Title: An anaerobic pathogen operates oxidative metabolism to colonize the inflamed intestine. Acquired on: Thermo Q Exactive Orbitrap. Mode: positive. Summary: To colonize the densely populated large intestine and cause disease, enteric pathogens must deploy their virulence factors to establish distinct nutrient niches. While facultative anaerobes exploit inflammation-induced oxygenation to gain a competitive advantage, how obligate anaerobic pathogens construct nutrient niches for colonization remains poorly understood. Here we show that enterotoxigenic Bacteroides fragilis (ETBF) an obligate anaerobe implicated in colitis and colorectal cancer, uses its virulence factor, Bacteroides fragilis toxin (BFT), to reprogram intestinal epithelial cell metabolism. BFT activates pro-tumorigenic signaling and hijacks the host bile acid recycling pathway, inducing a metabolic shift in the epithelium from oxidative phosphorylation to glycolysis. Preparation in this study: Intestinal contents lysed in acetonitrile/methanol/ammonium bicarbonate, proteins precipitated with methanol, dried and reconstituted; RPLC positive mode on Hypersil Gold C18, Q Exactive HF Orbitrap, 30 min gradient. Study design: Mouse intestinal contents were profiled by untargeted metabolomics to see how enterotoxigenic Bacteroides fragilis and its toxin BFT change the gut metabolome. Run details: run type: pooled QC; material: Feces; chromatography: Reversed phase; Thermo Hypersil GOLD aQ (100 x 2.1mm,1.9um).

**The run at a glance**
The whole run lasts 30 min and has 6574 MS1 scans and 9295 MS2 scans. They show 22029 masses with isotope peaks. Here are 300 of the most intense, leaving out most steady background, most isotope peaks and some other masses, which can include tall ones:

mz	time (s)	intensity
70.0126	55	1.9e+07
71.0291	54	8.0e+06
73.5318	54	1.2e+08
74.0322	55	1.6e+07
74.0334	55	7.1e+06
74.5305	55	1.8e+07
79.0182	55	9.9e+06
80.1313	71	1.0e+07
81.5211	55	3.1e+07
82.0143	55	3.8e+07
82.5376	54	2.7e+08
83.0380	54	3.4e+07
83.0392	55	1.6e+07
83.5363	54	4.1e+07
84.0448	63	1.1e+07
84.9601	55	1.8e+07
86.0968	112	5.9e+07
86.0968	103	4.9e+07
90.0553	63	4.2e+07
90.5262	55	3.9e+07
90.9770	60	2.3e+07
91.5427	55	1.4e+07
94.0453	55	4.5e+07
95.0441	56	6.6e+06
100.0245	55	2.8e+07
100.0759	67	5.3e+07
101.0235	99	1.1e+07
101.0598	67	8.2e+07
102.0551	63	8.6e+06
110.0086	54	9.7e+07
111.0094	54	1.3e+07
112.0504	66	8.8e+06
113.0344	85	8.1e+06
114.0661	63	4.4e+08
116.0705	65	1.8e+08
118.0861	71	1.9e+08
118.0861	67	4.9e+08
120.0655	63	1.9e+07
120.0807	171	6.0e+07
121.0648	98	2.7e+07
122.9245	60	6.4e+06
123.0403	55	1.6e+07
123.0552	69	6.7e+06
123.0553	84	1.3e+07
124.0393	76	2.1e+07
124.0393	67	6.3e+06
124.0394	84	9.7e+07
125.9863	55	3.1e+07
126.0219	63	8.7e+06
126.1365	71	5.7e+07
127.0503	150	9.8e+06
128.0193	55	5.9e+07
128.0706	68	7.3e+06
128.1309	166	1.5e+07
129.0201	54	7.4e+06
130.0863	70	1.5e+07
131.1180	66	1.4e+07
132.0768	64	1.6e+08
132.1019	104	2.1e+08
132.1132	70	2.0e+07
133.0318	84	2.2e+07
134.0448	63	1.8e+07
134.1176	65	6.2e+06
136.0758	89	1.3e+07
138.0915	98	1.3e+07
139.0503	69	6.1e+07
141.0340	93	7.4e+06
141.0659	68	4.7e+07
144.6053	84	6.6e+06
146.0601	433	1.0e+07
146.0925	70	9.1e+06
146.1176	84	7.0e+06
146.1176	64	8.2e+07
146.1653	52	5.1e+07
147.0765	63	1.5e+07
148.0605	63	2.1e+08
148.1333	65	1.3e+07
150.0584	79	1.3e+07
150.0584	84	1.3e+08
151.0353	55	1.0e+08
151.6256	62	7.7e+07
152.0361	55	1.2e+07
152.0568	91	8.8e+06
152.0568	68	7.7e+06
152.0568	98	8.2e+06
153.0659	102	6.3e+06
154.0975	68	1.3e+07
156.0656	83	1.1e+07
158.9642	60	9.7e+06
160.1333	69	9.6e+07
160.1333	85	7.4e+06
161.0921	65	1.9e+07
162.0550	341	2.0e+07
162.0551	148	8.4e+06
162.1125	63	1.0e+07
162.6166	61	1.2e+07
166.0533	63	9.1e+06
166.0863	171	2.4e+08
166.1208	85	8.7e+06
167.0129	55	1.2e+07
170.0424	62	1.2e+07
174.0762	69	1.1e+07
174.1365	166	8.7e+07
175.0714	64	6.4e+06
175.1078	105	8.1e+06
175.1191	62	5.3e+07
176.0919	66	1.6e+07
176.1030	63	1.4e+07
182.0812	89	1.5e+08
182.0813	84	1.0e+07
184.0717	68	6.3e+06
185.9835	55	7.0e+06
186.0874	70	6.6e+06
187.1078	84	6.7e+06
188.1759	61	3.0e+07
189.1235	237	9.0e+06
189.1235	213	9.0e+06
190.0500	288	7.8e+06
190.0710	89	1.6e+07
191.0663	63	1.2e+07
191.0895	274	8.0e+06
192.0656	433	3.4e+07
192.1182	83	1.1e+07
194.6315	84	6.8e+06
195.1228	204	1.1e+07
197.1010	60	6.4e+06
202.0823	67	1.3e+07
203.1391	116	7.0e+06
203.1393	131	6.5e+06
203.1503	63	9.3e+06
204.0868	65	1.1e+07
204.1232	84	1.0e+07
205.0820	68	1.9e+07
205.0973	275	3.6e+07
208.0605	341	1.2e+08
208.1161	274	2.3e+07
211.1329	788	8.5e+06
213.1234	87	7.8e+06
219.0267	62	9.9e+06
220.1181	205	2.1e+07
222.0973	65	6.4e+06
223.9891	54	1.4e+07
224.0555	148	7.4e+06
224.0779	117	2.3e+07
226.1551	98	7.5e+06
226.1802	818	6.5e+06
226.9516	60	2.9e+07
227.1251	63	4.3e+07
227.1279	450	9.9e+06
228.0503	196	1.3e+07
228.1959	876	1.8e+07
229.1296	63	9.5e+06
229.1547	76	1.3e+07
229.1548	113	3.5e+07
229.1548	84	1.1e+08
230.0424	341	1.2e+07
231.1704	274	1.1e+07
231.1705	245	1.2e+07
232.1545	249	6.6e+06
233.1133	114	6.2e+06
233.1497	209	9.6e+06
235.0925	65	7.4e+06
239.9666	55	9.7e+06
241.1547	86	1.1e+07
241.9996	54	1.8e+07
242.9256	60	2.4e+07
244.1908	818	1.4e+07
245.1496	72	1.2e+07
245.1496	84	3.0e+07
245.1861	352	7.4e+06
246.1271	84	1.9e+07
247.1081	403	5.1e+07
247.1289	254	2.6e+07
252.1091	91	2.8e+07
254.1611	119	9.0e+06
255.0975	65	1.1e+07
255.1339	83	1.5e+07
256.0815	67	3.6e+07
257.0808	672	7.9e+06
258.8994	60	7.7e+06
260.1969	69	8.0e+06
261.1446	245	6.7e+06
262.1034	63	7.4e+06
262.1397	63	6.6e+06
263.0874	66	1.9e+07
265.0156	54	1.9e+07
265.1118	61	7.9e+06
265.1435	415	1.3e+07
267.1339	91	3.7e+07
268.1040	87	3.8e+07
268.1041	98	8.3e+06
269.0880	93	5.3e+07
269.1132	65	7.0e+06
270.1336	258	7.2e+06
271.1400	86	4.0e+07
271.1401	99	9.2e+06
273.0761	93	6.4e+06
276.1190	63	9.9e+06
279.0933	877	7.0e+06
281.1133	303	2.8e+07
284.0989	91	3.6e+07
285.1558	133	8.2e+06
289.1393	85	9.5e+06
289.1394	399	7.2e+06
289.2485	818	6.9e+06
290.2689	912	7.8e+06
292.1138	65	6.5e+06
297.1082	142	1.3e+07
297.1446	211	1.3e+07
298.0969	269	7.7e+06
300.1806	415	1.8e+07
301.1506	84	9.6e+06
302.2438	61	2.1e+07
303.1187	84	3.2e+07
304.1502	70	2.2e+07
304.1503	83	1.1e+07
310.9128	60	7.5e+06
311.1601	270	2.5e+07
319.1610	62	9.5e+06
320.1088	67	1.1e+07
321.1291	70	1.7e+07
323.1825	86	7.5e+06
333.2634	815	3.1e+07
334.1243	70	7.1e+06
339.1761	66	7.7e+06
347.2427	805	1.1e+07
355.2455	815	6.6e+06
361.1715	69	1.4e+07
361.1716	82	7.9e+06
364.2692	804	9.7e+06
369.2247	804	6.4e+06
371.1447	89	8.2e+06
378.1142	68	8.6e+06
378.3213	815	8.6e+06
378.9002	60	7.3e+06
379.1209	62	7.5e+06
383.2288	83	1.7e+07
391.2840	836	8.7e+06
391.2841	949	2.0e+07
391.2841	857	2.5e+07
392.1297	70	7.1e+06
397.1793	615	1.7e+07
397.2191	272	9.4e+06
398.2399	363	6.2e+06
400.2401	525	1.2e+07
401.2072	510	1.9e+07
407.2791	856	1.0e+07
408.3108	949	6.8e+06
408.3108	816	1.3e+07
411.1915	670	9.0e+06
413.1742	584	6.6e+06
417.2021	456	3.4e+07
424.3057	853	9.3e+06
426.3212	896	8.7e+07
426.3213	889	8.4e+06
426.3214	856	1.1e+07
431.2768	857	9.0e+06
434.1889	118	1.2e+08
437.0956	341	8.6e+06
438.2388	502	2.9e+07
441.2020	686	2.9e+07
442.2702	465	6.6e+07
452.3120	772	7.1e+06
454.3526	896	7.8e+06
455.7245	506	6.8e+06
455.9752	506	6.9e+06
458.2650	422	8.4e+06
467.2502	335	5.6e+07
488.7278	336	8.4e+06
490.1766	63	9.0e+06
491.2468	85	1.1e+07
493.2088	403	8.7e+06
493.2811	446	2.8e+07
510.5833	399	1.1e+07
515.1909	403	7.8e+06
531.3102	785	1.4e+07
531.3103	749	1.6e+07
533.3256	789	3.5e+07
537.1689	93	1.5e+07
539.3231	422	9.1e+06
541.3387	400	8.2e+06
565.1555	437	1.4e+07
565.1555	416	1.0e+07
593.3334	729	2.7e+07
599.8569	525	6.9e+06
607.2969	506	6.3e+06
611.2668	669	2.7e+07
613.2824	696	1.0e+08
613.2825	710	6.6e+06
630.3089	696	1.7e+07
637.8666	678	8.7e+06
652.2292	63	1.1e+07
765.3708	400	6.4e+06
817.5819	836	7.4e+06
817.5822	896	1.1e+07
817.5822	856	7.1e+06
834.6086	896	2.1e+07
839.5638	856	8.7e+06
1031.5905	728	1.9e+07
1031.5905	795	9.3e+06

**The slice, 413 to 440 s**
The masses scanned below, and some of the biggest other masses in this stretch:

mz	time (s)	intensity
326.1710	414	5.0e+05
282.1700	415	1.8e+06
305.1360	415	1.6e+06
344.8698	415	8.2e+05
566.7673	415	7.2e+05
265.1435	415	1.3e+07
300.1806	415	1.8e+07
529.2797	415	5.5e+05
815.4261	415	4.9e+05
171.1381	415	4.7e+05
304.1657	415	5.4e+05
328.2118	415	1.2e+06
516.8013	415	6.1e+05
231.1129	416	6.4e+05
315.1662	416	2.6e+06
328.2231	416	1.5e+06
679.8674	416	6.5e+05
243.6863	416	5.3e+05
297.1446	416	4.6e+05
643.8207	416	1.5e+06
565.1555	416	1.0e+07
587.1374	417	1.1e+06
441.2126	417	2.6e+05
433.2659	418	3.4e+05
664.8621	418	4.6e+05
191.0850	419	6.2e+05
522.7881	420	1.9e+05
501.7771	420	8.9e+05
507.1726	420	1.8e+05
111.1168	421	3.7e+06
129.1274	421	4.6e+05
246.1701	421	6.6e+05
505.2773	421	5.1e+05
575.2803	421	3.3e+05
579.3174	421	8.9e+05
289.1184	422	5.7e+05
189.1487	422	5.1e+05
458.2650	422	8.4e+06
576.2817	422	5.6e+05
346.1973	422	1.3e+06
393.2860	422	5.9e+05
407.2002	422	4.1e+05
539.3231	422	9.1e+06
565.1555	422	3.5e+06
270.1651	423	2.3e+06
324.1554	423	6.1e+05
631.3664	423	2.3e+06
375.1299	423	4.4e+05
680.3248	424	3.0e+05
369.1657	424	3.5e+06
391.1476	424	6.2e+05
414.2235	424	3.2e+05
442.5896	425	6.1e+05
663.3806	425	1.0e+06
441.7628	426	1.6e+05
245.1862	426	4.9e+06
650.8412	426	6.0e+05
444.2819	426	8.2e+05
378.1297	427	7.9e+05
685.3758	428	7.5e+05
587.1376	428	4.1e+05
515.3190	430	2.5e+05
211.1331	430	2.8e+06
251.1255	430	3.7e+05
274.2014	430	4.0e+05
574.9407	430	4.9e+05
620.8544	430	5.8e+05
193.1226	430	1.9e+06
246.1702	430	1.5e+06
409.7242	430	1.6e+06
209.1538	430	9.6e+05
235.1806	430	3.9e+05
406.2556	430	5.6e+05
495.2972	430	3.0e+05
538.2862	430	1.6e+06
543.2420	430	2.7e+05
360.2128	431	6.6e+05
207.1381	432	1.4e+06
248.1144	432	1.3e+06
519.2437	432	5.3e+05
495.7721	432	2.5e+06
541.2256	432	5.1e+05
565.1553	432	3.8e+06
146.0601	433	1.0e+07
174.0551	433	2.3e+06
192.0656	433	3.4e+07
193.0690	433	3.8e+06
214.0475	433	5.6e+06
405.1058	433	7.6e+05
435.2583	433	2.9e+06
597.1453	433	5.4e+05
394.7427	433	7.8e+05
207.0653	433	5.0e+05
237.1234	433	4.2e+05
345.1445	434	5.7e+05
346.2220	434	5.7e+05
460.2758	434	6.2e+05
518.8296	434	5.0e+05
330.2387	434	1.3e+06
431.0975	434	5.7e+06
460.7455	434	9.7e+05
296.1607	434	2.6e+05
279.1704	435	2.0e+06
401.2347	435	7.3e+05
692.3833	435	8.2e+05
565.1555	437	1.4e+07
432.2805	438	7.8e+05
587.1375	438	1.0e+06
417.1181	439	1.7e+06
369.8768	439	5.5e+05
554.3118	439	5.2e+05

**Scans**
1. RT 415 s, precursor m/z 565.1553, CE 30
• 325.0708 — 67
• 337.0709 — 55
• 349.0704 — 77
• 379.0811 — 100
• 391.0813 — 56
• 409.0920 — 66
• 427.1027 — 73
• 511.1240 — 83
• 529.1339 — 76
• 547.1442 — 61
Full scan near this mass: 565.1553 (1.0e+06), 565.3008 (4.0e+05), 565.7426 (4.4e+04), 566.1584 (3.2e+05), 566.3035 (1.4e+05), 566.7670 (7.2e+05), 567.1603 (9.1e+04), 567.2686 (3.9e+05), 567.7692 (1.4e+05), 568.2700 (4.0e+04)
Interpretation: [M+H]+, C26H28O14, O=c1cc(-c2ccc(O)cc2)oc2c(C3OC(CO)C(O)C(O)C3O)c(O)c(C3OCC(O)C(O)C3O)c(O)c12, Isoschaftoside [level 2]. Class: Phenylpropanoids and polyketides / Flavonoids.
Annotated peaks:
  547.1442: C26H27O13+
  529.1339: C26H25O12+
  511.1240: C26H23O11+
  427.1027: C22H19O9+
  337.0709: C19H13O6+
  325.0708: C18H13O6+

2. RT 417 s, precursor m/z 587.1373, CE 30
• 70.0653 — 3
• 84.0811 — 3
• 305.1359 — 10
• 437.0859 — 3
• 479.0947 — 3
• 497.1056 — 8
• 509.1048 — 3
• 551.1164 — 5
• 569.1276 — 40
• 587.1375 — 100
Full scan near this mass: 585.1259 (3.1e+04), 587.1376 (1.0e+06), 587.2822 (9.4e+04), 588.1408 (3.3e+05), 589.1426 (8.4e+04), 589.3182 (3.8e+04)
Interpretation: Elutes with scan 1, and together they fit one molecule, C26H28O14, as [M+H]+ there and [M+Na]+ here. Going by this scan only: Tentatively Schaftoside, O=c1cc(-c2ccc(O)cc2)oc2c(C3OCC(O)C(O)C3O)c(O)c(C3OC(CO)C(O)C(O)C3O)c(O)c12 (C26H28O14, [M+Na]+). (p = 0.60). Likely class: Flavonoids.
Chance of each structure for C26H28O14 [M+Na]+:
  Schaftoside, O=c1cc(-c2ccc(O)cc2)oc2c(C3OCC(O)C(O)C3O)c(O)c(C3OC(CO)C(O)C(O)C3O)c(O)c12 0.60
  Isoschaftoside, O=c1cc(-c2ccc(O)cc2)oc2c(C3OC(CO)C(O)C(O)C3O)c(O)c(C3OCC(O)C(O)C3O)c(O)c12 0.11
  COc1ccc(-c2cc(=O)c3c(O)c(C4OCC(O)C(O)C4O)c(O)c(C4OCC(O)C(O)C4O)c3o2)cc1O 0.03
  something else 0.26
Annotated peaks:
  587.1375: C26H28NaO14+ (precursor)
  569.1276: C26H26NaO13+
  509.1048: C24H22NaO11+
  497.1056: C23H22NaO11+
  479.0947: C23H20NaO10+
  305.1359: C15H22NaO5+

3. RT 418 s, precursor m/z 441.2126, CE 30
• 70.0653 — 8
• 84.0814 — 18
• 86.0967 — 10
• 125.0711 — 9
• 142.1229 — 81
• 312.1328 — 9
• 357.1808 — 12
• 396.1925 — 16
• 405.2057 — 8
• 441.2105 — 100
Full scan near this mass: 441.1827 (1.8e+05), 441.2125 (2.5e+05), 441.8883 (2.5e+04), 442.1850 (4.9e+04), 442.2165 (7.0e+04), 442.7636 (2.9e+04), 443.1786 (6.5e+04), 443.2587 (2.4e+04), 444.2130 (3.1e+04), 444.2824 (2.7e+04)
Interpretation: Precursor loses CH3NO to 396.1925. Low-mass fragments fit 142.1229 C8H16NO+, 125.0711 C6H9N2O+, 86.0967 C5H12N+, 84.0814 C5H10N+, 70.0653 C4H8N+. Possible markers: 84.0814 (lysine or pipecolate immonium).

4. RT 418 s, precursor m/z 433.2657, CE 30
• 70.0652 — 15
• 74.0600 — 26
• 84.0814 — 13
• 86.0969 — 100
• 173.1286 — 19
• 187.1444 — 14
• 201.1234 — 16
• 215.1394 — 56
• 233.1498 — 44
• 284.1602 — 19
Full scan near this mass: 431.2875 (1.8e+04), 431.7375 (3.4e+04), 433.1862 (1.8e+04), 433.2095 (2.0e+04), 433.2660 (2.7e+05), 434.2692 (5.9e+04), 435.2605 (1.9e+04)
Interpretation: Likely formula C19H36N4O7 ([M+H]+, ion C19H37N4O7+). (p = 0.78).
Annotated peaks:
  284.1602: C13H22N3O4+
  233.1498: C10H21N2O4+
  215.1394: C10H19N2O3+
  201.1234: C9H17N2O3+
  187.1444: C9H19N2O2+
  173.1286: C8H17N2O2+
  86.0969: C5H12N+
  84.0814: C5H10N+
  74.0600: C3H8NO+
  70.0652: C4H8N+

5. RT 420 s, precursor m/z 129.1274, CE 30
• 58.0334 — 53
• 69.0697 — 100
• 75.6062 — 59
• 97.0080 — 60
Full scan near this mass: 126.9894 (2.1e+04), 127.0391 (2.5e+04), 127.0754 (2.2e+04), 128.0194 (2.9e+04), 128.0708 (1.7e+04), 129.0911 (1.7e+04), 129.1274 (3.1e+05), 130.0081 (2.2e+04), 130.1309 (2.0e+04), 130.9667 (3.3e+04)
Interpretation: Ion formula C8H17O+; adduct and structure open. Much of the strong signal is not assigned to this ion.

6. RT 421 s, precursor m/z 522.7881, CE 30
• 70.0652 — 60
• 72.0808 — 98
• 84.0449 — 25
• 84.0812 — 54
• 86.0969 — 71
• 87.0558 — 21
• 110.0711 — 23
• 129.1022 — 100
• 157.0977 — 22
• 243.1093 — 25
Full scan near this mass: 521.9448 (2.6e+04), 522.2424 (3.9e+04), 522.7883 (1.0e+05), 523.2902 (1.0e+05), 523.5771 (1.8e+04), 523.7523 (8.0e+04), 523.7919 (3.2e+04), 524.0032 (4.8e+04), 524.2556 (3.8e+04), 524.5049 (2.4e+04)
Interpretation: Low-mass fragments fit 157.0977 C7H13N2O2+, 129.1022 C6H13N2O+, 110.0711 C5H8N3+, 87.0558 C3H7N2O+, 86.0969 C5H12N+, 84.0812 C5H10N+, 84.0449 C4H6NO+, 72.0808 C4H10N+, 70.0652 C4H8N+. Possible markers: 110.0711 (histidine immonium), 86.0969 (leucine or isoleucine immonium), 84.0812 (lysine or pipecolate immonium). The spectrum may be mixed.

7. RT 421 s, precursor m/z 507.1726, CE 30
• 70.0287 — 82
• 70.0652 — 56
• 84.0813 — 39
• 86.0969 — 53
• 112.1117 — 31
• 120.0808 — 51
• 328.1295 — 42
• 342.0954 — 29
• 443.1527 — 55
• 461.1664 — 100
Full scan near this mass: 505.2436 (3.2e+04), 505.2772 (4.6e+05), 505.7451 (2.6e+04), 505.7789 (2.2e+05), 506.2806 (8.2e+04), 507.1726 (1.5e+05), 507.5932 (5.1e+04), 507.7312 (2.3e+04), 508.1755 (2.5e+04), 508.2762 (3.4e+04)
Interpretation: Tentative formulas, best first: C22H27N4O10+ 0.43. Precursor loses CH2O2 to 461.1664. Low-mass fragments fit 120.0808 C8H10N+, 112.1117 C7H14N+, 86.0969 C5H12N+, 84.0813 C5H10N+, 70.0652 C4H8N+, 70.0287 C3H4NO+. Possible markers: 120.0808 (phenylalanine immonium), 86.0969 (leucine or isoleucine immonium), 84.0813 (lysine or pipecolate immonium).

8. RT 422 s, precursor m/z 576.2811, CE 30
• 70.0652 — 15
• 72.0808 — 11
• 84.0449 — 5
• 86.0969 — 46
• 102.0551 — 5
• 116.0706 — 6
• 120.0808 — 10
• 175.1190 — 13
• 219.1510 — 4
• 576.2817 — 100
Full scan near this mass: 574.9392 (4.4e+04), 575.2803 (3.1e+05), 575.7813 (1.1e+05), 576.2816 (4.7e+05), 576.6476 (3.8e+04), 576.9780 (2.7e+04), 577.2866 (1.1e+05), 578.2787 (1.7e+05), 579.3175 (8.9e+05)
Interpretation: Low-mass fragments fit 120.0808 C8H10N+, 116.0706 C5H10NO2+, 102.0551 C4H8NO2+, 86.0969 C5H12N+, 84.0449 C4H6NO+, 72.0808 C4H10N+, 70.0652 C4H8N+. Possible markers: 120.0808 (phenylalanine immonium), 86.0969 (leucine or isoleucine immonium), 70.0652 (proline immonium).

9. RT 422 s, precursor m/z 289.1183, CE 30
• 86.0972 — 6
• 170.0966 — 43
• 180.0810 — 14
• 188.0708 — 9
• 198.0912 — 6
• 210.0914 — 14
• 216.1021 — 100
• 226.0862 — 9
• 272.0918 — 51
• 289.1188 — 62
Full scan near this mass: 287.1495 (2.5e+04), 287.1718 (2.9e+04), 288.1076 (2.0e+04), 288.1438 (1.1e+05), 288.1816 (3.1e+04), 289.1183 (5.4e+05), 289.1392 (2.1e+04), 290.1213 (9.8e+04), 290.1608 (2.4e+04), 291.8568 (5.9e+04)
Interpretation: Tentatively O=C(O)CCC1NC(C(=O)O)Cc2c1[nH]c1ccccc21 (C15H16N2O4, [M+H]+). (p = 0.59). Likely class: Harmala alkaloids.
Chance of each structure for C15H16N2O4 [M+H]+:
  O=C(O)CCC1NC(C(=O)O)Cc2c1[nH]c1ccccc21 0.59
  O=C(O)CCC1(C(=O)O)NCCc2c1[nH]c1ccccc21 0.04
  something else 0.37
Annotated peaks:
  289.1188: C15H17N2O4+ (precursor)
  272.0918: C15H14NO4+
  226.0862: C14H12NO2+
  216.1021: C13H14NO2+
  210.0914: C14H12NO+
  198.0912: C13H12NO+
  188.0708: C11H10NO2+
  180.0810: C13H10N+
  170.0966: C12H12N+
  86.0972: C5H12N+

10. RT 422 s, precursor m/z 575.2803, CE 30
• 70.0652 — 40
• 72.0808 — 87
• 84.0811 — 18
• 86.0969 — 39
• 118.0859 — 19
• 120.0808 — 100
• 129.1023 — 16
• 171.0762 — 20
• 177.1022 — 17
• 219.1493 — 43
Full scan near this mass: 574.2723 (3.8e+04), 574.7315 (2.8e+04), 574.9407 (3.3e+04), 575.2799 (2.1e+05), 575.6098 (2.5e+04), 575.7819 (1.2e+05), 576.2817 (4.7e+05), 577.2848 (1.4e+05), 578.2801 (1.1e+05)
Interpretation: Low-mass fragments fit 171.0762 C7H11N2O3+, 129.1023 C6H13N2O+, 120.0808 C8H10N+, 118.0859 C5H12NO2+, 86.0969 C5H12N+, 84.0811 C5H10N+, 72.0808 C4H10N+, 70.0652 C4H8N+. Possible markers: 120.0808 (phenylalanine immonium), 86.0969 (leucine or isoleucine immonium), 84.0811 (lysine or pipecolate immonium).

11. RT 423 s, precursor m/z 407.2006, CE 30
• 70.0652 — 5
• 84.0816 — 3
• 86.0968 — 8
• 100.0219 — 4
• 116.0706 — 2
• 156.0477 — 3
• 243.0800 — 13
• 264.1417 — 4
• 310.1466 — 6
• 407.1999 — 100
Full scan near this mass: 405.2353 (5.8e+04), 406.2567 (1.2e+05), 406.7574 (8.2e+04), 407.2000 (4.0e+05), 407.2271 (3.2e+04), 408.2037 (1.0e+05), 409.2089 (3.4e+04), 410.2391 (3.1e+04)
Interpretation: Tentative formulas, best first: C21H31N2O4S+ 0.17. Low-mass fragments fit 116.0706 C5H10NO2+, 86.0968 C5H12N+, 70.0652 C4H8N+. Possible markers: 86.0968 (leucine or isoleucine immonium), 70.0652 (proline immonium).

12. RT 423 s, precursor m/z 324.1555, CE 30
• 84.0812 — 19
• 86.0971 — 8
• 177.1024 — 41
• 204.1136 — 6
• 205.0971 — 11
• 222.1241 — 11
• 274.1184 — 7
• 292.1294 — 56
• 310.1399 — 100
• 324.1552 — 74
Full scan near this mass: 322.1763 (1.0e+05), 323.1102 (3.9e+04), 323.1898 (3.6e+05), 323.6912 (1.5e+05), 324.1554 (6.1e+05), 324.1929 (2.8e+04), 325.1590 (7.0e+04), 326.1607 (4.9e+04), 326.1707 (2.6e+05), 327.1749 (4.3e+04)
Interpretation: Best ion formula, uncertain: C15H22N3O5+. (p = 0.81).
Annotated peaks:
  324.1552: C15H22N3O5+ (precursor)
  310.1399: C14H20N3O5+
  292.1294: C14H18N3O4+
  274.1184: C14H16N3O3+
  222.1241: C11H16N3O2+
  205.0971: C11H13N2O2+
  204.1136: C11H14N3O+
  177.1024: C10H13N2O+
  86.0971: C5H12N+
  84.0812: C5H10N+

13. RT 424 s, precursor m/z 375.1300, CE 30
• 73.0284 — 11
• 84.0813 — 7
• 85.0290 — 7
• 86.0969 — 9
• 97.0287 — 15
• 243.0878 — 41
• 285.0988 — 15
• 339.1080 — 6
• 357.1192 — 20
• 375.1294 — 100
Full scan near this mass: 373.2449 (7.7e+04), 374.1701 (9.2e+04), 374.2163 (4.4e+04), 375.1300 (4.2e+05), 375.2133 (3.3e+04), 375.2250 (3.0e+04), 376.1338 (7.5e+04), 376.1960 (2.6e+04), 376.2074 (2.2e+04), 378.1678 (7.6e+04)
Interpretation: Likely formula C17H18N4O6 ([M+H]+, ion C17H19N4O6+). (p = 0.96). Likely class: Pteridines and derivatives.
Annotated peaks:
  375.1294: C17H19N4O6+ (precursor)
  357.1192: C17H17N4O5+
  285.0988: C14H13N4O3+
  243.0878: C12H11N4O2+
  97.0287: C5H5O2+
  86.0969: C5H12N+
  85.0290: C4H5O2+
  84.0813: C5H10N+
  73.0284: C3H5O2+

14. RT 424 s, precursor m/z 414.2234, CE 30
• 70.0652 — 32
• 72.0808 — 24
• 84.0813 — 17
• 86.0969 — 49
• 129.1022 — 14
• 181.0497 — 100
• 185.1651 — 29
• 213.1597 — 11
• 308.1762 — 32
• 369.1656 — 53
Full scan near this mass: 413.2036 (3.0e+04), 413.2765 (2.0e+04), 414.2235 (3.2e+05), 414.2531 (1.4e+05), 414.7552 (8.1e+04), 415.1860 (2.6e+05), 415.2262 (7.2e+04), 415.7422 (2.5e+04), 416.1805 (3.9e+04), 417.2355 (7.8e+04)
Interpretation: Best ion formula, uncertain: C19H32N3O7+. This ion alone may not settle the call. (p = 0.76).
Annotated peaks:
  369.1656: C17H25N2O7+
  213.1597: C11H21N2O2+
  185.1651: C10H21N2O+
  181.0497: C9H9O4+
  129.1022: C6H13N2O+
  86.0969: C5H12N+
  84.0813: C5H10N+
  72.0808: C4H10N+
  70.0652: C4H8N+

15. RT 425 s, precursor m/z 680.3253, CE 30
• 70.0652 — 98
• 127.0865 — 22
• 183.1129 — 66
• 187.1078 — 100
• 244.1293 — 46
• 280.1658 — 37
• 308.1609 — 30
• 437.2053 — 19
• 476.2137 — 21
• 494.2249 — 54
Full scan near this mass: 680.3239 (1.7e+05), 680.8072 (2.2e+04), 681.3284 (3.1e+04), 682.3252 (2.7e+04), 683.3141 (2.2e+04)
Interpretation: Likely formula C30H45N7O11 ([M+H]+, ion C30H46N7O11+). (p = 0.80). Likely class: Polypeptides.
Annotated peaks:
  494.2249: C22H32N5O8+
  308.1609: C15H22N3O4+
  280.1658: C14H22N3O3+
  244.1293: C10H18N3O4+
  187.1078: C8H15N2O3+
  183.1129: C9H15N2O2+
  127.0865: C6H11N2O+
  70.0652: C4H8N+

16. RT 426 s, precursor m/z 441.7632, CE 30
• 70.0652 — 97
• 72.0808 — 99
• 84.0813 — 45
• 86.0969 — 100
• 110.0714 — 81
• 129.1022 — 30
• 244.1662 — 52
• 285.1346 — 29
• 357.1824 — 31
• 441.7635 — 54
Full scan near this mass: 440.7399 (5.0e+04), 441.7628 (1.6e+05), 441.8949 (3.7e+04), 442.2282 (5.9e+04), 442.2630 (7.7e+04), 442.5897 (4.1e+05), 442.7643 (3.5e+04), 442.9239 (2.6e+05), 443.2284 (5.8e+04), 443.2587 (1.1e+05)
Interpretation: Low-mass fragments fit 129.1022 C6H13N2O+, 110.0714 C5H8N3+, 86.0969 C5H12N+, 84.0813 C5H10N+, 72.0808 C4H10N+, 70.0652 C4H8N+. Possible markers: 110.0714 (histidine immonium), 86.0969 (leucine or isoleucine immonium), 84.0813 (lysine or pipecolate immonium). The spectrum may be mixed.

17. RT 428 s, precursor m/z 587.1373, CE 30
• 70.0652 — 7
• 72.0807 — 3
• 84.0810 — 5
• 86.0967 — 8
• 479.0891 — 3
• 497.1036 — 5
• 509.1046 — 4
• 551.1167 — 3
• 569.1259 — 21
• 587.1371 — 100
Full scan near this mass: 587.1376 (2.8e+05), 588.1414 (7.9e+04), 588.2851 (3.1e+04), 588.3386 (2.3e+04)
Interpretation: Precursor loses H2O to 569.1259, 2 H2O to 551.1167. Low-mass fragments fit 86.0967 C5H12N+, 84.0810 C5H10N+, 72.0807 C4H10N+, 70.0652 C4H8N+. Possible markers: 86.0967 (leucine or isoleucine immonium), 84.0810 (lysine or pipecolate immonium), 70.0652 (proline immonium).

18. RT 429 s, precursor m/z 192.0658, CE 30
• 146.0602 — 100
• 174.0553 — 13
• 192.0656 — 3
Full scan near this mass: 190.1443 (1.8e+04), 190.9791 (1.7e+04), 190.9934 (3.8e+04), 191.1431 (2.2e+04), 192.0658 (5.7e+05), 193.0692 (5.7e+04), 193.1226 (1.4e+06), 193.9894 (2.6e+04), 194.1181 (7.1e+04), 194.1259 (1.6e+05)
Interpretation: Tentatively (2-oxo-2,3-dihydro-1H-indol-3-yl)acetic acid, O=C(O)CC1C(O)=Nc2ccccc21 (C10H9NO3, [M+H]+). (p = 0.52). Likely class: Indoles and derivatives.
Chance of each structure for C10H9NO3 [M+H]+:
  (2-oxo-2,3-dihydro-1H-indol-3-yl)acetic acid, O=C(O)CC1C(O)=Nc2ccccc21 0.52
  5-hydroxyindole-3-acetic acid, O=C(O)Cc1c[nH]c2ccc(O)cc12 0.03
  something else 0.45
Annotated peaks:
  192.0656: C10H10NO3+ (precursor)
  174.0553: C10H8NO2+
  146.0602: C9H8NO+

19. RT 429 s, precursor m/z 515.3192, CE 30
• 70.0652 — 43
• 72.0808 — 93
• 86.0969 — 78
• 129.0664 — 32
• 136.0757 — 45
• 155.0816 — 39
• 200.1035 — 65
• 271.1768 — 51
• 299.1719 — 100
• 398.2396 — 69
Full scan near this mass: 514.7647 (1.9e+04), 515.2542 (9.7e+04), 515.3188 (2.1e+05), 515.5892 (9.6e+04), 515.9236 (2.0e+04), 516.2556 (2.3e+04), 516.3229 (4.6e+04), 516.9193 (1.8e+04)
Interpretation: Likely formula C23H42N6O7 ([M+H]+, ion C23H43N6O7+). (p = 0.76) The spectrum may be mixed.
Annotated peaks:
  398.2396: C18H32N5O5+
  299.1719: C13H23N4O4+
  271.1768: C12H23N4O3+
  200.1035: C8H14N3O3+
  155.0816: C7H11N2O2+
  136.0757: C8H10NO+
  129.0664: C5H9N2O2+
  86.0969: C5H12N+
  72.0808: C4H10N+
  70.0652: C4H8N+

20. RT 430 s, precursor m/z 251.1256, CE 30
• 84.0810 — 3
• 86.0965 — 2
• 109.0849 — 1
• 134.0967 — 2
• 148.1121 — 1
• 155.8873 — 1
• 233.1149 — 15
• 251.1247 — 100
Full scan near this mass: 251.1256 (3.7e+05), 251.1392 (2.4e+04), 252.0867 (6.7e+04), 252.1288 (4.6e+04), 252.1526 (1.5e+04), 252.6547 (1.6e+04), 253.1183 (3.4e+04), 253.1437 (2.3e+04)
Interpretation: Precursor loses H2O to 233.1149. Low-mass fragments fit 148.1121 C10H14N+, 134.0967 C9H12N+, 86.0965 C5H12N+, 84.0810 C5H10N+. Possible markers: 84.0810 (lysine or pipecolate immonium).

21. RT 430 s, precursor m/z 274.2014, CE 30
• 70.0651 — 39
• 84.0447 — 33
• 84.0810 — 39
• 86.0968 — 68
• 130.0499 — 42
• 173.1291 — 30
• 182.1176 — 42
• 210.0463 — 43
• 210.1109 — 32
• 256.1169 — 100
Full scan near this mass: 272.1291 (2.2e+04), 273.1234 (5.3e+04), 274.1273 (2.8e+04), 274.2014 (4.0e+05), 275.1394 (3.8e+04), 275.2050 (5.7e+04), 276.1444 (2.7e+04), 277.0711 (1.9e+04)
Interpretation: Best ion formula, uncertain: C14H28NO4+. A better scan would help confirm this. Much of the strong signal is not assigned to this ion.

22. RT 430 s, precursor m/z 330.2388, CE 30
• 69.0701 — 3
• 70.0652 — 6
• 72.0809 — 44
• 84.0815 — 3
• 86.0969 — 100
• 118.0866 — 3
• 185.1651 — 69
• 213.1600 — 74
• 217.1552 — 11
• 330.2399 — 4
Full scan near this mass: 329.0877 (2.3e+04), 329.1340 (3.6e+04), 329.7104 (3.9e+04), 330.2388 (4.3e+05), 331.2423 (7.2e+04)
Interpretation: Likely formula C16H31N3O4 ([M+H]+, ion C16H32N3O4+). (p = 0.99).
Chance of each structure for C16H31N3O4 [M+H]+:
  Leu-Val-Val, CC(C)CC(N)C(=O)NC(C(=O)NC(C(=O)O)C(C)C)C(C)C 0.11
  Ile-Val-Val, CCC(C)C(N)C(=O)NC(C(=O)NC(C(=O)O)C(C)C)C(C)C 0.05
  Val-Ile-Val, CCC(C)C(NC(=O)C(N)C(C)C)C(=O)NC(C(=O)O)C(C)C 0.05
  Val-Leu-Val, CC(C)CC(NC(=O)C(N)C(C)C)C(=O)NC(C(=O)O)C(C)C 0.03
  something else 0.76
Annotated peaks:
  330.2399: C16H32N3O4+ (precursor)
  217.1552: C10H21N2O3+
  213.1600: C11H21N2O2+
  185.1651: C10H21N2O+
  86.0969: C5H12N+
  72.0809: C4H10N+
  70.0652: C4H8N+

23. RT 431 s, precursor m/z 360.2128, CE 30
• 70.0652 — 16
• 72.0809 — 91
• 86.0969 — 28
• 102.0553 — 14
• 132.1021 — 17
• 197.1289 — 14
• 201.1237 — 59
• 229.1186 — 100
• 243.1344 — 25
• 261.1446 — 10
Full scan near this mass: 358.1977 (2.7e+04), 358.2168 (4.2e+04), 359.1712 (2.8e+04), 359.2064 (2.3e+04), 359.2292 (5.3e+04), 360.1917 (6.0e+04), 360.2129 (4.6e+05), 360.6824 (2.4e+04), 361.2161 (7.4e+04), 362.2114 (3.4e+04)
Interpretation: Likely formula C16H29N3O6 ([M+H]+, ion C16H30N3O6+). (p = 0.96).
Chance of each structure for C16H29N3O6 [M+H]+:
  Val-Glu-Ile, CCC(C)C(NC(=O)C(CCC(=O)O)NC(=O)C(N)C(C)C)C(=O)O 0.07
  Glu-Val-Ile, CCC(C)C(NC(=O)C(NC(=O)C(N)CCC(=O)O)C(C)C)C(=O)O 0.03
  something else 0.90
Annotated peaks:
  261.1446: C11H21N2O5+
  243.1344: C11H19N2O4+
  229.1186: C10H17N2O4+
  201.1237: C9H17N2O3+
  197.1289: C10H17N2O2+
  132.1021: C6H14NO2+
  102.0553: C4H8NO2+
  86.0969: C5H12N+
  72.0809: C4H10N+
  70.0652: C4H8N+

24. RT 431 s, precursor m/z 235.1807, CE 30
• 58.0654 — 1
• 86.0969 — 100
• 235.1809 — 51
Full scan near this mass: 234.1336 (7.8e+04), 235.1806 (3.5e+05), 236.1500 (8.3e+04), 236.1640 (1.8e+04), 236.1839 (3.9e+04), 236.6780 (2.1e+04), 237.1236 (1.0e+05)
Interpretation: Likely formula C14H22N2O ([M+H]+, ion C14H23N2O+). (p = 0.99).
Annotated peaks:
  235.1809: C14H23N2O+ (precursor)
  86.0969: C5H12N+

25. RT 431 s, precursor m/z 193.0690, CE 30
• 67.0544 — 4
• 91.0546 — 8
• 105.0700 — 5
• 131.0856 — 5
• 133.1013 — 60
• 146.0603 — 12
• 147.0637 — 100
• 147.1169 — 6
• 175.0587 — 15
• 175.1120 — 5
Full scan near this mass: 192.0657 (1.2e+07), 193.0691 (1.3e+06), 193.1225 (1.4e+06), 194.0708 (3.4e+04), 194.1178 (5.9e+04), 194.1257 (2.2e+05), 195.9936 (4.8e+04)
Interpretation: Ion formula C10H10NO3+; adduct and structure open. The selected precursor is its M+1 isotope peak. The spectrum may be mixed.

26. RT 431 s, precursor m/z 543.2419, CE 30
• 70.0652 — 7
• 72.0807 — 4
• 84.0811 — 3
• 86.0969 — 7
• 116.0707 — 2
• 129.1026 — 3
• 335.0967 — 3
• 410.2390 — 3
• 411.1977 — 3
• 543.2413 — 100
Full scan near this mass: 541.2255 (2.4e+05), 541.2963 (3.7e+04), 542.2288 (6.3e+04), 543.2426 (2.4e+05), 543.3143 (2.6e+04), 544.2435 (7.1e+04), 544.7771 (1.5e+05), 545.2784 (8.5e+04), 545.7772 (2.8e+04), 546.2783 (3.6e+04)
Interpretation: Low-mass fragments fit 129.1026 C6H13N2O+, 116.0707 C5H10NO2+, 86.0969 C5H12N+, 84.0811 C5H10N+, 72.0807 C4H10N+, 70.0652 C4H8N+. Possible markers: 86.0969 (leucine or isoleucine immonium), 84.0811 (lysine or pipecolate immonium), 70.0652 (proline immonium).

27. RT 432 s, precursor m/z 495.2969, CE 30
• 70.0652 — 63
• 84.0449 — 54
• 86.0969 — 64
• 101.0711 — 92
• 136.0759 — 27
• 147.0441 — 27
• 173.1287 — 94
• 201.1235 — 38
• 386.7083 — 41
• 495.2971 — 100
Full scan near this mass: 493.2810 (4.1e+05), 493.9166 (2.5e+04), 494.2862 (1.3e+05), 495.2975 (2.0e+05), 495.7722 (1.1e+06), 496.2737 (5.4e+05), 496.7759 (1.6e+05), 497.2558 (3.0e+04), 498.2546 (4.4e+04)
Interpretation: Best ion formula, uncertain: C28H39N4O4+. The call may need more than this one scan. (p = 0.61) The spectrum may be mixed.
Chance of each structure for C28H38N4O4 [M+H]+:
  O=C1CC(c2ccc(O)cc2)NCCCNCCCCN(C(=O)C=Cc2ccc(O)cc2)CCCN1 0.16
  something else 0.84
Annotated peaks:
  495.2971: C28H39N4O4+ (precursor)
  201.1235: C9H17N2O3+
  173.1287: C8H17N2O2+
  147.0441: C9H7O2+
  136.0759: C8H10NO+
  101.0711: C4H9N2O+
  86.0969: C5H12N+
  84.0449: C4H6NO+
  70.0652: C4H8N+

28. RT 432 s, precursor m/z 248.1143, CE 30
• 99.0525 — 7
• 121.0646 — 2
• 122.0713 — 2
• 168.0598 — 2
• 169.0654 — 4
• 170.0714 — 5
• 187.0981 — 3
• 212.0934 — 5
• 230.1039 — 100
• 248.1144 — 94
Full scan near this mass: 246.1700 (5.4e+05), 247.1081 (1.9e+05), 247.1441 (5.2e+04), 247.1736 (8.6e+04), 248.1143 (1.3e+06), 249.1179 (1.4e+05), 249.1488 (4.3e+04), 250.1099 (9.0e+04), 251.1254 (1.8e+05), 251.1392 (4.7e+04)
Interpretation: Best ion formula, uncertain: C11H14N5O2+. (p = 0.68).
Annotated peaks:
  248.1144: C11H14N5O2+ (precursor)
  230.1039: C11H12N5O+
  212.0934: C11H10N5+
  170.0714: C10H8N3+

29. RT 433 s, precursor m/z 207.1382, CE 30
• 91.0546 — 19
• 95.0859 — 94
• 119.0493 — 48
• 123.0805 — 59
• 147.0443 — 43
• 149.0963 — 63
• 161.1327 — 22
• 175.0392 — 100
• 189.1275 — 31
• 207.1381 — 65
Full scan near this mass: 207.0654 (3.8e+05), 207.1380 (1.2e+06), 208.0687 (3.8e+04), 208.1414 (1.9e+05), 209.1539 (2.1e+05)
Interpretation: Ion formula C13H19O2+; adduct and structure open. (p = 1.00).
Chance of each structure for C13H18O2 [M+H]+:
  4-Oxo-b-ionone, CC(=O)C=CC1=C(C)C(=O)CCC1(C)C 0.07
  3,5,5-trimethyl-4-[(E)-3-oxobut-1-enyl]cyclohex-2-en-1-one, CC(=O)C=CC1C(C)=CC(=O)CC1(C)C 0.05
  something else 0.88
Annotated peaks:
  207.1381: C13H19O2+ (precursor)
  189.1275: C13H17O+
  161.1327: C12H17+
  149.0963: C10H13O+
  123.0805: C8H11O+
  119.0493: C8H7O+
  95.0859: C7H11+
  91.0546: C7H7+

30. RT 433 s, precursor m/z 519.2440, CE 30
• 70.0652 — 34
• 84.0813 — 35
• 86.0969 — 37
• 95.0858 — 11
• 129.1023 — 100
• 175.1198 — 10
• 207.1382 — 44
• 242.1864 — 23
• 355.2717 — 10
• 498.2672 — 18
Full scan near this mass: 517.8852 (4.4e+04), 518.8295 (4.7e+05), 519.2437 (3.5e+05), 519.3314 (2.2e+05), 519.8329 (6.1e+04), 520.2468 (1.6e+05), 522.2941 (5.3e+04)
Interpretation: Low-mass fragments fit 129.1023 C6H13N2O+, 95.0858 C7H11+, 86.0969 C5H12N+, 84.0813 C5H10N+, 70.0652 C4H8N+. Possible markers: 86.0969 (leucine or isoleucine immonium), 84.0813 (lysine or pipecolate immonium), 70.0652 (proline immonium). The spectrum may be mixed.

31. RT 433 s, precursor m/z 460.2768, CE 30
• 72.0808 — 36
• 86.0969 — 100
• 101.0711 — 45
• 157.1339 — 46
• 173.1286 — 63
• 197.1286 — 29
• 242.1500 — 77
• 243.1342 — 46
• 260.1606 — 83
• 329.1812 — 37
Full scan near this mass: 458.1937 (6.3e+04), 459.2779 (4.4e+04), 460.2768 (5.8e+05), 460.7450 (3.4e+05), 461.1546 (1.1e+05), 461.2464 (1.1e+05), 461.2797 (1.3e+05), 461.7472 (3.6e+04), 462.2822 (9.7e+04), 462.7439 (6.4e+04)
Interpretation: Likely formula C20H37N5O7 ([M+H]+, ion C20H38N5O7+). A better scan would help confirm this. (p = 0.92).
Annotated peaks:
  260.1606: C11H22N3O4+
  243.1342: C11H19N2O4+
  242.1500: C11H20N3O3+
  197.1286: C10H17N2O2+
  173.1286: C8H17N2O2+
  157.1339: C8H17N2O+
  101.0711: C4H9N2O+
  86.0969: C5H12N+
  72.0808: C4H10N+

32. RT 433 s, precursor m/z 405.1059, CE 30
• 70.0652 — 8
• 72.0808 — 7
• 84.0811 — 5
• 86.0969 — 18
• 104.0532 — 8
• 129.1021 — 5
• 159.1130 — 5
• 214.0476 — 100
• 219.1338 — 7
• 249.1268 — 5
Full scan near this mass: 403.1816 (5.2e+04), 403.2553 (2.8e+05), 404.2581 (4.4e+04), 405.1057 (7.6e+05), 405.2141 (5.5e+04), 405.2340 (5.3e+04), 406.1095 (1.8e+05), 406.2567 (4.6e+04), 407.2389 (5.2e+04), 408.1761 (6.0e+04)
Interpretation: Comes out with scan 18, and the two masses fit one molecule, C10H9NO3, as [M+H]+ there and [2M+Na]+ here. The ion is then C20H18N2NaO6+.
Annotated peaks:
  249.1268: C18H17O+
  214.0476: C10H9NNaO3+
  84.0811: C5H10N+
  72.0808: C4H10N+
  70.0652: C4H8N+

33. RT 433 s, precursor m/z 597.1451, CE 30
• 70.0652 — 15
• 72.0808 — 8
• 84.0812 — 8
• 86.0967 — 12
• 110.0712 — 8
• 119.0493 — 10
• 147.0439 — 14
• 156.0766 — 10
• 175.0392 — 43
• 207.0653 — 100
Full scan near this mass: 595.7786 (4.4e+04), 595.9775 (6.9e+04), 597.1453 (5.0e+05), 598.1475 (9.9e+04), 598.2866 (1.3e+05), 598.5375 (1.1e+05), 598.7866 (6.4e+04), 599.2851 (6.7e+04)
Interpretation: Low-mass fragments fit 156.0766 C6H10N3O2+, 110.0712 C5H8N3+, 86.0967 C5H12N+, 84.0812 C5H10N+, 72.0808 C4H10N+, 70.0652 C4H8N+.

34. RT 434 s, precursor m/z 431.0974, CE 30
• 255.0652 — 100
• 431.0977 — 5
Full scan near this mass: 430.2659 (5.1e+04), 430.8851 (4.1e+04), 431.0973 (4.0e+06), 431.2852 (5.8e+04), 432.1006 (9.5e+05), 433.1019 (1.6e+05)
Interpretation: Likely formula C21H18O10 ([M+H]+, ion C21H19O10+). A better scan would help confirm this. (p = 0.80).
Annotated peaks:
  431.0977: C21H19O10+ (precursor)
  255.0652: C15H11O4+

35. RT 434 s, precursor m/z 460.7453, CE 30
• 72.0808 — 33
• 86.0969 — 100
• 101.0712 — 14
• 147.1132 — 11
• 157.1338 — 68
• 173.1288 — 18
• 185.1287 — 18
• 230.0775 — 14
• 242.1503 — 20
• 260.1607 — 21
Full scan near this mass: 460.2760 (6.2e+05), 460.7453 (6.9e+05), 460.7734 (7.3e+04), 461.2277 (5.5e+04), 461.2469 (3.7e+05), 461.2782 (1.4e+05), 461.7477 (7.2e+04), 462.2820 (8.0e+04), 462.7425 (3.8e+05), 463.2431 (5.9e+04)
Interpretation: Low-mass fragments fit 173.1288 C8H17N2O2+, 157.1338 C8H17N2O+, 147.1132 C6H15N2O2+, 101.0712 C4H9N2O+, 86.0969 C5H12N+, 72.0808 C4H10N+. Possible markers: 86.0969 (leucine or isoleucine immonium). The spectrum may be mixed.

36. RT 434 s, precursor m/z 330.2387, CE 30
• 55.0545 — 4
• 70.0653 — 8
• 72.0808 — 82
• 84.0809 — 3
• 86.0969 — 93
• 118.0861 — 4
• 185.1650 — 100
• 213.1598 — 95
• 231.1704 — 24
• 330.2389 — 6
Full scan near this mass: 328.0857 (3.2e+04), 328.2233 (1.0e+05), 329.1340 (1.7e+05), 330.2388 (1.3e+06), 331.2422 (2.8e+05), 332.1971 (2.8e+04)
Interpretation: [M+H]+ of C16H31N3O4; a weak lead is Val-Val-Ile, CCC(C)C(NC(=O)C(NC(=O)C(N)C(C)C)C(C)C)C(=O)O or something close to it. (p = 0.52).
Chance of each structure for C16H31N3O4 [M+H]+:
  Val-Val-Ile, CCC(C)C(NC(=O)C(NC(=O)C(N)C(C)C)C(C)C)C(=O)O 0.21
  Val-Ile-Val, CCC(C)C(NC(=O)C(N)C(C)C)C(=O)NC(C(=O)O)C(C)C 0.13
  something else 0.66
Annotated peaks:
  330.2389: C16H32N3O4+ (precursor)
  231.1704: C11H23N2O3+
  213.1598: C11H21N2O2+
  185.1650: C10H21N2O+
  118.0861: C5H12NO2+
  86.0969: C5H12N+
  72.0808: C4H10N+
  70.0653: C4H8N+

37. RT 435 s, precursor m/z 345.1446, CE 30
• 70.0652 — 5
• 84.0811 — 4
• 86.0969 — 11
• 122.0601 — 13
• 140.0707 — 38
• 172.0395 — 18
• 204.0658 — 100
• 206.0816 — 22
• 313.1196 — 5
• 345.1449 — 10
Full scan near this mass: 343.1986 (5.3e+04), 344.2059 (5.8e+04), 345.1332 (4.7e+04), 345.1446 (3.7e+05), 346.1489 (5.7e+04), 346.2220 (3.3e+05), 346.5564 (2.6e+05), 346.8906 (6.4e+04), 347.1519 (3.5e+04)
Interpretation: [M+H]+ of C18H20N2O5; a weak lead is Tyr-Tyr, NC(Cc1ccc(O)cc1)C(=O)NC(Cc1ccc(O)cc1)C(=O)O or something close to it. The call may need more than this one scan. (p = 0.52).
Annotated peaks:
  345.1449: C18H21N2O5+ (precursor)
  313.1196: C17H17N2O4+
  206.0816: C11H12NO3+
  204.0658: C11H10NO3+
  172.0395: C10H6NO2+
  140.0707: C7H10NO2+
  122.0601: C7H8NO+
  86.0969: C5H12N+
  70.0652: C4H8N+

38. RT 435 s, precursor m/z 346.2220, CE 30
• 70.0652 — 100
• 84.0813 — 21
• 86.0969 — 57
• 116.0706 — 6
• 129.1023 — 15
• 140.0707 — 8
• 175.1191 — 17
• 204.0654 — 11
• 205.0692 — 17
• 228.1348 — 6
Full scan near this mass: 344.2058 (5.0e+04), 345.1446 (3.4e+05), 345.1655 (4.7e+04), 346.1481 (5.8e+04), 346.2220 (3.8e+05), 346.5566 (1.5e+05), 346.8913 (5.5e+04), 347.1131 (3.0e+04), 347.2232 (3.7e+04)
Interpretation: Tentative formulas, best first: C17H32NO6+ 0.50. Low-mass fragments fit 140.0707 C7H10NO2+, 129.1023 C6H13N2O+, 116.0706 C5H10NO2+, 86.0969 C5H12N+, 84.0813 C5H10N+, 70.0652 C4H8N+. Possible markers: 86.0969 (leucine or isoleucine immonium), 84.0813 (lysine or pipecolate immonium), 70.0652 (proline immonium).

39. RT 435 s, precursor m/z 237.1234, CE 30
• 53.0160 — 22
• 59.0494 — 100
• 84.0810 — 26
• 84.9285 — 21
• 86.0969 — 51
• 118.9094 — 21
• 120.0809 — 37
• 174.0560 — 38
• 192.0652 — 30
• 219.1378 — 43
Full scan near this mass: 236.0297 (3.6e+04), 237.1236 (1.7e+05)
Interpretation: Best ion formula, uncertain: C12H17N2O3+. (p = 0.74).
Annotated peaks:
  192.0652: C10H10NO3+
  174.0560: C10H8NO2+
  120.0809: C8H10N+
  86.0969: C5H12N+
  84.0810: C5H10N+
  59.0494: C3H7O+

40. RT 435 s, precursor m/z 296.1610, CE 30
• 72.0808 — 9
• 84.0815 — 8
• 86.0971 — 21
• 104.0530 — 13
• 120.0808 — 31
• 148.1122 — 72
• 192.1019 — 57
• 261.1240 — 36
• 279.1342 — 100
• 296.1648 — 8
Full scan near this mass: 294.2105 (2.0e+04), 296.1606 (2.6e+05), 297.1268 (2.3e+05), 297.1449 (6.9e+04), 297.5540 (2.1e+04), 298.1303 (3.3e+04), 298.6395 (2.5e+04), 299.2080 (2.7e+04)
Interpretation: Likely formula C14H18N2O4 ([M+NH4]+, ion C14H22N3O4+). (p = 0.74).
Annotated peaks:
  279.1342: C14H19N2O4+
  261.1240: C14H17N2O3+
  192.1019: C11H14NO2+
  148.1122: C10H14N+
  120.0808: C8H10N+
  86.0971: C5H12N+
  84.0815: C5H10N+
  72.0808: C4H10N+

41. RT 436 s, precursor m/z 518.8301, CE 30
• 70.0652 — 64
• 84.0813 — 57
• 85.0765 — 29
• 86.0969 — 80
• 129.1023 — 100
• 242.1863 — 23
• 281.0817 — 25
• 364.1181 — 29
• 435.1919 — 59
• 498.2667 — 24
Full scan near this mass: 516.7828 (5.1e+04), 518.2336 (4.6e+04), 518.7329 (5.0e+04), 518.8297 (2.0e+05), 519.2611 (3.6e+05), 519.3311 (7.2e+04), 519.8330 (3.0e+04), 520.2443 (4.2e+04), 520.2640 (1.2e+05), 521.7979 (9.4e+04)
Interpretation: Low-mass fragments fit 129.1023 C6H13N2O+, 86.0969 C5H12N+, 85.0765 C4H9N2+, 84.0813 C5H10N+, 70.0652 C4H8N+. Possible markers: 86.0969 (leucine or isoleucine immonium), 84.0813 (lysine or pipecolate immonium), 70.0652 (proline immonium). The spectrum may be mixed.

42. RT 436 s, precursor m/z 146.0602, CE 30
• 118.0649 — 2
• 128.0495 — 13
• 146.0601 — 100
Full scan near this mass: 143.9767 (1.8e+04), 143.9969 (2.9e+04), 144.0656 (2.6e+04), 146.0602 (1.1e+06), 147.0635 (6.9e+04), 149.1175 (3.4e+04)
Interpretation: Comes out with scan 18, which has this ion among its fragments, so it may be a piece broken off in the ion source. From this scan alone: Ion formula C9H8NO+; adduct and structure open. (p = 1.00).
Annotated peaks:
  146.0601: C9H8NO+ (precursor)
  128.0495: C9H6N+
  118.0649: C8H8N+

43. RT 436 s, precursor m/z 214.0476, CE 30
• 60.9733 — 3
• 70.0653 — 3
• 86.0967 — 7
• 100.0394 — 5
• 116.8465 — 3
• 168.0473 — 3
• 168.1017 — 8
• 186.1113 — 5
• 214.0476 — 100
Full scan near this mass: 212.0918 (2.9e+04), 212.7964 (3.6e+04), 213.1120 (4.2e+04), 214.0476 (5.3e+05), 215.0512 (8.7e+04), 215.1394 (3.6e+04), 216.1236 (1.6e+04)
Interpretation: Elutes with scan 18, and together they fit one molecule, C10H9NO3, as [M+H]+ there and [M+Na]+ here. So this ion is probably C10H9NNaO3+.

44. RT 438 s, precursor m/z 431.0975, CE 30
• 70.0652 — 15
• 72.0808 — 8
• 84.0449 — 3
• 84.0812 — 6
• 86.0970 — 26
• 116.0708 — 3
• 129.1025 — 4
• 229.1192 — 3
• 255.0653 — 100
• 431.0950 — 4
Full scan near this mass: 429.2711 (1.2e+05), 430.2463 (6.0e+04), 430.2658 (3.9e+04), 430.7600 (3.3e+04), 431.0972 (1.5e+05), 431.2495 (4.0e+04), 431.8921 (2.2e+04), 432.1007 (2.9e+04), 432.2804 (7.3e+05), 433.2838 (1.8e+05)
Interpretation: Tentative formulas, best first: C15H20N4O9P+ 0.16. Precursor loses C6H8O6 to 255.0653. Low-mass fragments fit 86.0970 C5H12N+, 84.0812 C5H10N+, 72.0808 C4H10N+, 70.0652 C4H8N+. Possible markers: 86.0970 (leucine or isoleucine immonium).

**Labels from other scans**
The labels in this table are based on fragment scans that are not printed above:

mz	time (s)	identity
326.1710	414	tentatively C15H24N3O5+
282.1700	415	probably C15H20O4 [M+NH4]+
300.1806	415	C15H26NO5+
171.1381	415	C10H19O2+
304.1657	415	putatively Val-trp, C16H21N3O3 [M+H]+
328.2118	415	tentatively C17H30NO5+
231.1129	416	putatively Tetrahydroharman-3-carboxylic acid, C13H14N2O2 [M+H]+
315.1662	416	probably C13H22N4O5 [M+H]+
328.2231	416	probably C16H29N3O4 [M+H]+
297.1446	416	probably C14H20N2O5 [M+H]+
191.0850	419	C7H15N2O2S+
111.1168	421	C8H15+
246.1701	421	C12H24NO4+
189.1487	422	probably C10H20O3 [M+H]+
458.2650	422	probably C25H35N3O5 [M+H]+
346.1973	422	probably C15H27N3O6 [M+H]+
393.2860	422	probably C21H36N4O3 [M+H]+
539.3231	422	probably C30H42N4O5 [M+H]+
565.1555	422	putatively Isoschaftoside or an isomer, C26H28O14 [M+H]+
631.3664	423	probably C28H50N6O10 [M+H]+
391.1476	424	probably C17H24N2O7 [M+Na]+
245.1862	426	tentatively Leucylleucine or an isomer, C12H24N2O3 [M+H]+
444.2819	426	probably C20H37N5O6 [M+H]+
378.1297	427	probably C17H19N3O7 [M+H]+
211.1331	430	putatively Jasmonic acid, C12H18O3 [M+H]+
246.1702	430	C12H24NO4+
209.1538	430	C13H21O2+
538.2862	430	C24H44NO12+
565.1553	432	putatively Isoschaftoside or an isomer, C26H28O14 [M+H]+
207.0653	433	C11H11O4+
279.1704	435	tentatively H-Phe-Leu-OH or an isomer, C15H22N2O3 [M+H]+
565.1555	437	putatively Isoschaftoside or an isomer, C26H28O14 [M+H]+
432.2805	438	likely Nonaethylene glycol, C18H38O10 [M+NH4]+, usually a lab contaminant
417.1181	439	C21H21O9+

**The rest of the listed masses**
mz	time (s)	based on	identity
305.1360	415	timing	probably [M+Na]+ of the molecule that gives 300.1806 (C15H22O5)
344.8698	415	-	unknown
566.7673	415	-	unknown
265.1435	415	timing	probably [M+H-H2O]+ of the molecule that gives 300.1806 (C15H22O5)
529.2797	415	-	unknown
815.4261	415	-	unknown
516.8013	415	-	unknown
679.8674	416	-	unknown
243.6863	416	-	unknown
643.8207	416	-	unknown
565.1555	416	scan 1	putatively Isoschaftoside, C26H28O14 [M+H]+
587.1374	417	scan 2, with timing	tentatively Schaftoside, C26H28O14 [M+Na]+, though it may just be [M+Na]+ of the molecule that gives 565.1555 (putatively Isoschaftoside)
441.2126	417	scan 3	unknown
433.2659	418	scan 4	probably C19H36N4O7 [M+H]+
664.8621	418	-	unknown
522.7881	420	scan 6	unknown
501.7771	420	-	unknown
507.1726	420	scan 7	unknown
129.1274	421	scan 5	probably C8H17O+ (the spectrum may be mixed)
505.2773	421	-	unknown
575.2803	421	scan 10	unknown
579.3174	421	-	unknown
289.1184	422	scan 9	tentatively O=C(O)CCC1NC(C(=O)O)Cc2c1[nH]c1ccccc21, C15H16N2O4 [M+H]+
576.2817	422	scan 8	unknown
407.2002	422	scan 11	unknown
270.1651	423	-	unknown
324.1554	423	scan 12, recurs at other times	tentatively C15H22N3O5+ (perhaps background, or a peak's tail)
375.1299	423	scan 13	probably C17H18N4O6 [M+H]+
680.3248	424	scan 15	probably C30H45N7O11 [M+H]+
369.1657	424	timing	probably [M+H]+ of the molecule that gives 391.1476 (C17H24N2O7)
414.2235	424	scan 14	tentatively C19H32N3O7+
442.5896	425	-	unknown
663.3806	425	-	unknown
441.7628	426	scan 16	unknown
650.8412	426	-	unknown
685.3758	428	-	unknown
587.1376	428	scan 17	unknown
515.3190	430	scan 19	probably C23H42N6O7 [M+H]+ (the spectrum may be mixed)
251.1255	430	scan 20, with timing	probably [M+Na]+ of the molecule that gives 246.1702 (C12H20O4)
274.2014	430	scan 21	tentatively C14H28NO4+ (the spectrum may be mixed)
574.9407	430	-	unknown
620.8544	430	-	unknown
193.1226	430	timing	probably [M+H-H2O]+ of the molecule that gives 211.1331 (putatively Jasmonic acid)
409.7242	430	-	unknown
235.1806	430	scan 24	probably C14H22N2O [M+H]+
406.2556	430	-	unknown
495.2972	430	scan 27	tentatively C28H39N4O4+ (the spectrum may be mixed)
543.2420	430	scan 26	unknown
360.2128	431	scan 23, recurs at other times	probably C16H29N3O6 [M+H]+ (perhaps background, or a peak's tail)
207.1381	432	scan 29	C13H19O2+
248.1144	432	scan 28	tentatively C11H14N5O2+
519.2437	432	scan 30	unknown
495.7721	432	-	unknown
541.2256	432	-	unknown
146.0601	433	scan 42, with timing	C9H8NO+, probably an in-source fragment of the molecule that gives 192.0656 (tentatively (2-oxo-2,3-dihydro-1H-indol-3-yl)acetic acid)
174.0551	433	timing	probably [M+H-H2O]+ of the molecule that gives 192.0656 (tentatively (2-oxo-2,3-dihydro-1H-indol-3-yl)acetic acid)
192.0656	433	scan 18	tentatively (2-oxo-2,3-dihydro-1H-indol-3-yl)acetic acid, C10H9NO3 [M+H]+
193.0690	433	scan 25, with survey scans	probably an isotope peak of 192.0656
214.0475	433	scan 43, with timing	probably [M+Na]+ of the molecule that gives 192.0656 (tentatively (2-oxo-2,3-dihydro-1H-indol-3-yl)acetic acid)
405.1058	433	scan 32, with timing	probably [2M+Na]+ of the molecule that gives 192.0656 (tentatively (2-oxo-2,3-dihydro-1H-indol-3-yl)acetic acid)
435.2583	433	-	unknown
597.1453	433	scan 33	unknown
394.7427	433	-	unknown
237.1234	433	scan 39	tentatively C12H17N2O3+
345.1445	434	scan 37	tentatively Tyr-Tyr or an isomer, C18H20N2O5 [M+H]+
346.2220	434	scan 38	unknown
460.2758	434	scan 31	probably C20H37N5O7 [M+H]+
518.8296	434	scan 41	unknown
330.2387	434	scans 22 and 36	tentatively Val-Val-Ile or an isomer, C16H31N3O4 [M+H]+
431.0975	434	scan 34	probably C21H18O10 [M+H]+
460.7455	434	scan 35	unknown
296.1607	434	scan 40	probably C14H18N2O4 [M+NH4]+
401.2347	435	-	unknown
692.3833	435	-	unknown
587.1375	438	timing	probably [M+Na]+ of the molecule that gives 565.1555 (putatively Isoschaftoside or an isomer)
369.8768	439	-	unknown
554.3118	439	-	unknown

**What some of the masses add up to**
- At 415 s, 3 masses probably come from one molecule, C15H22O5: 300.1806 [M+NH4]+, 305.1360 [M+Na]+ and 265.1435 [M+H-H2O]+.
- At 424 s, 2 masses probably come from one molecule, C17H24N2O7: 391.1476 [M+Na]+ and 369.1657 [M+H]+.
- At 430 s, 2 masses probably come from one molecule, putatively Jasmonic acid (C12H18O3): 211.1331 [M+H]+ and 193.1226 [M+H-H2O]+.
- At 430 s, 2 masses probably come from one molecule, C12H20O4: 246.1702 [M+NH4]+ and 251.1255 [M+Na]+.
- At 433 s, 5 masses probably come from one molecule, tentatively (2-oxo-2,3-dihydro-1H-indol-3-yl)acetic acid (C10H9NO3): 192.0656 [M+H]+, 214.0475 [M+Na]+, 174.0551 [M+H-H2O]+, 405.1058 [2M+Na]+ and 146.0601 fragment.
- At 437 s, 2 masses probably come from one molecule, putatively Isoschaftoside or an isomer (C26H28O14): 565.1555 [M+H]+ and 587.1375 [M+Na]+.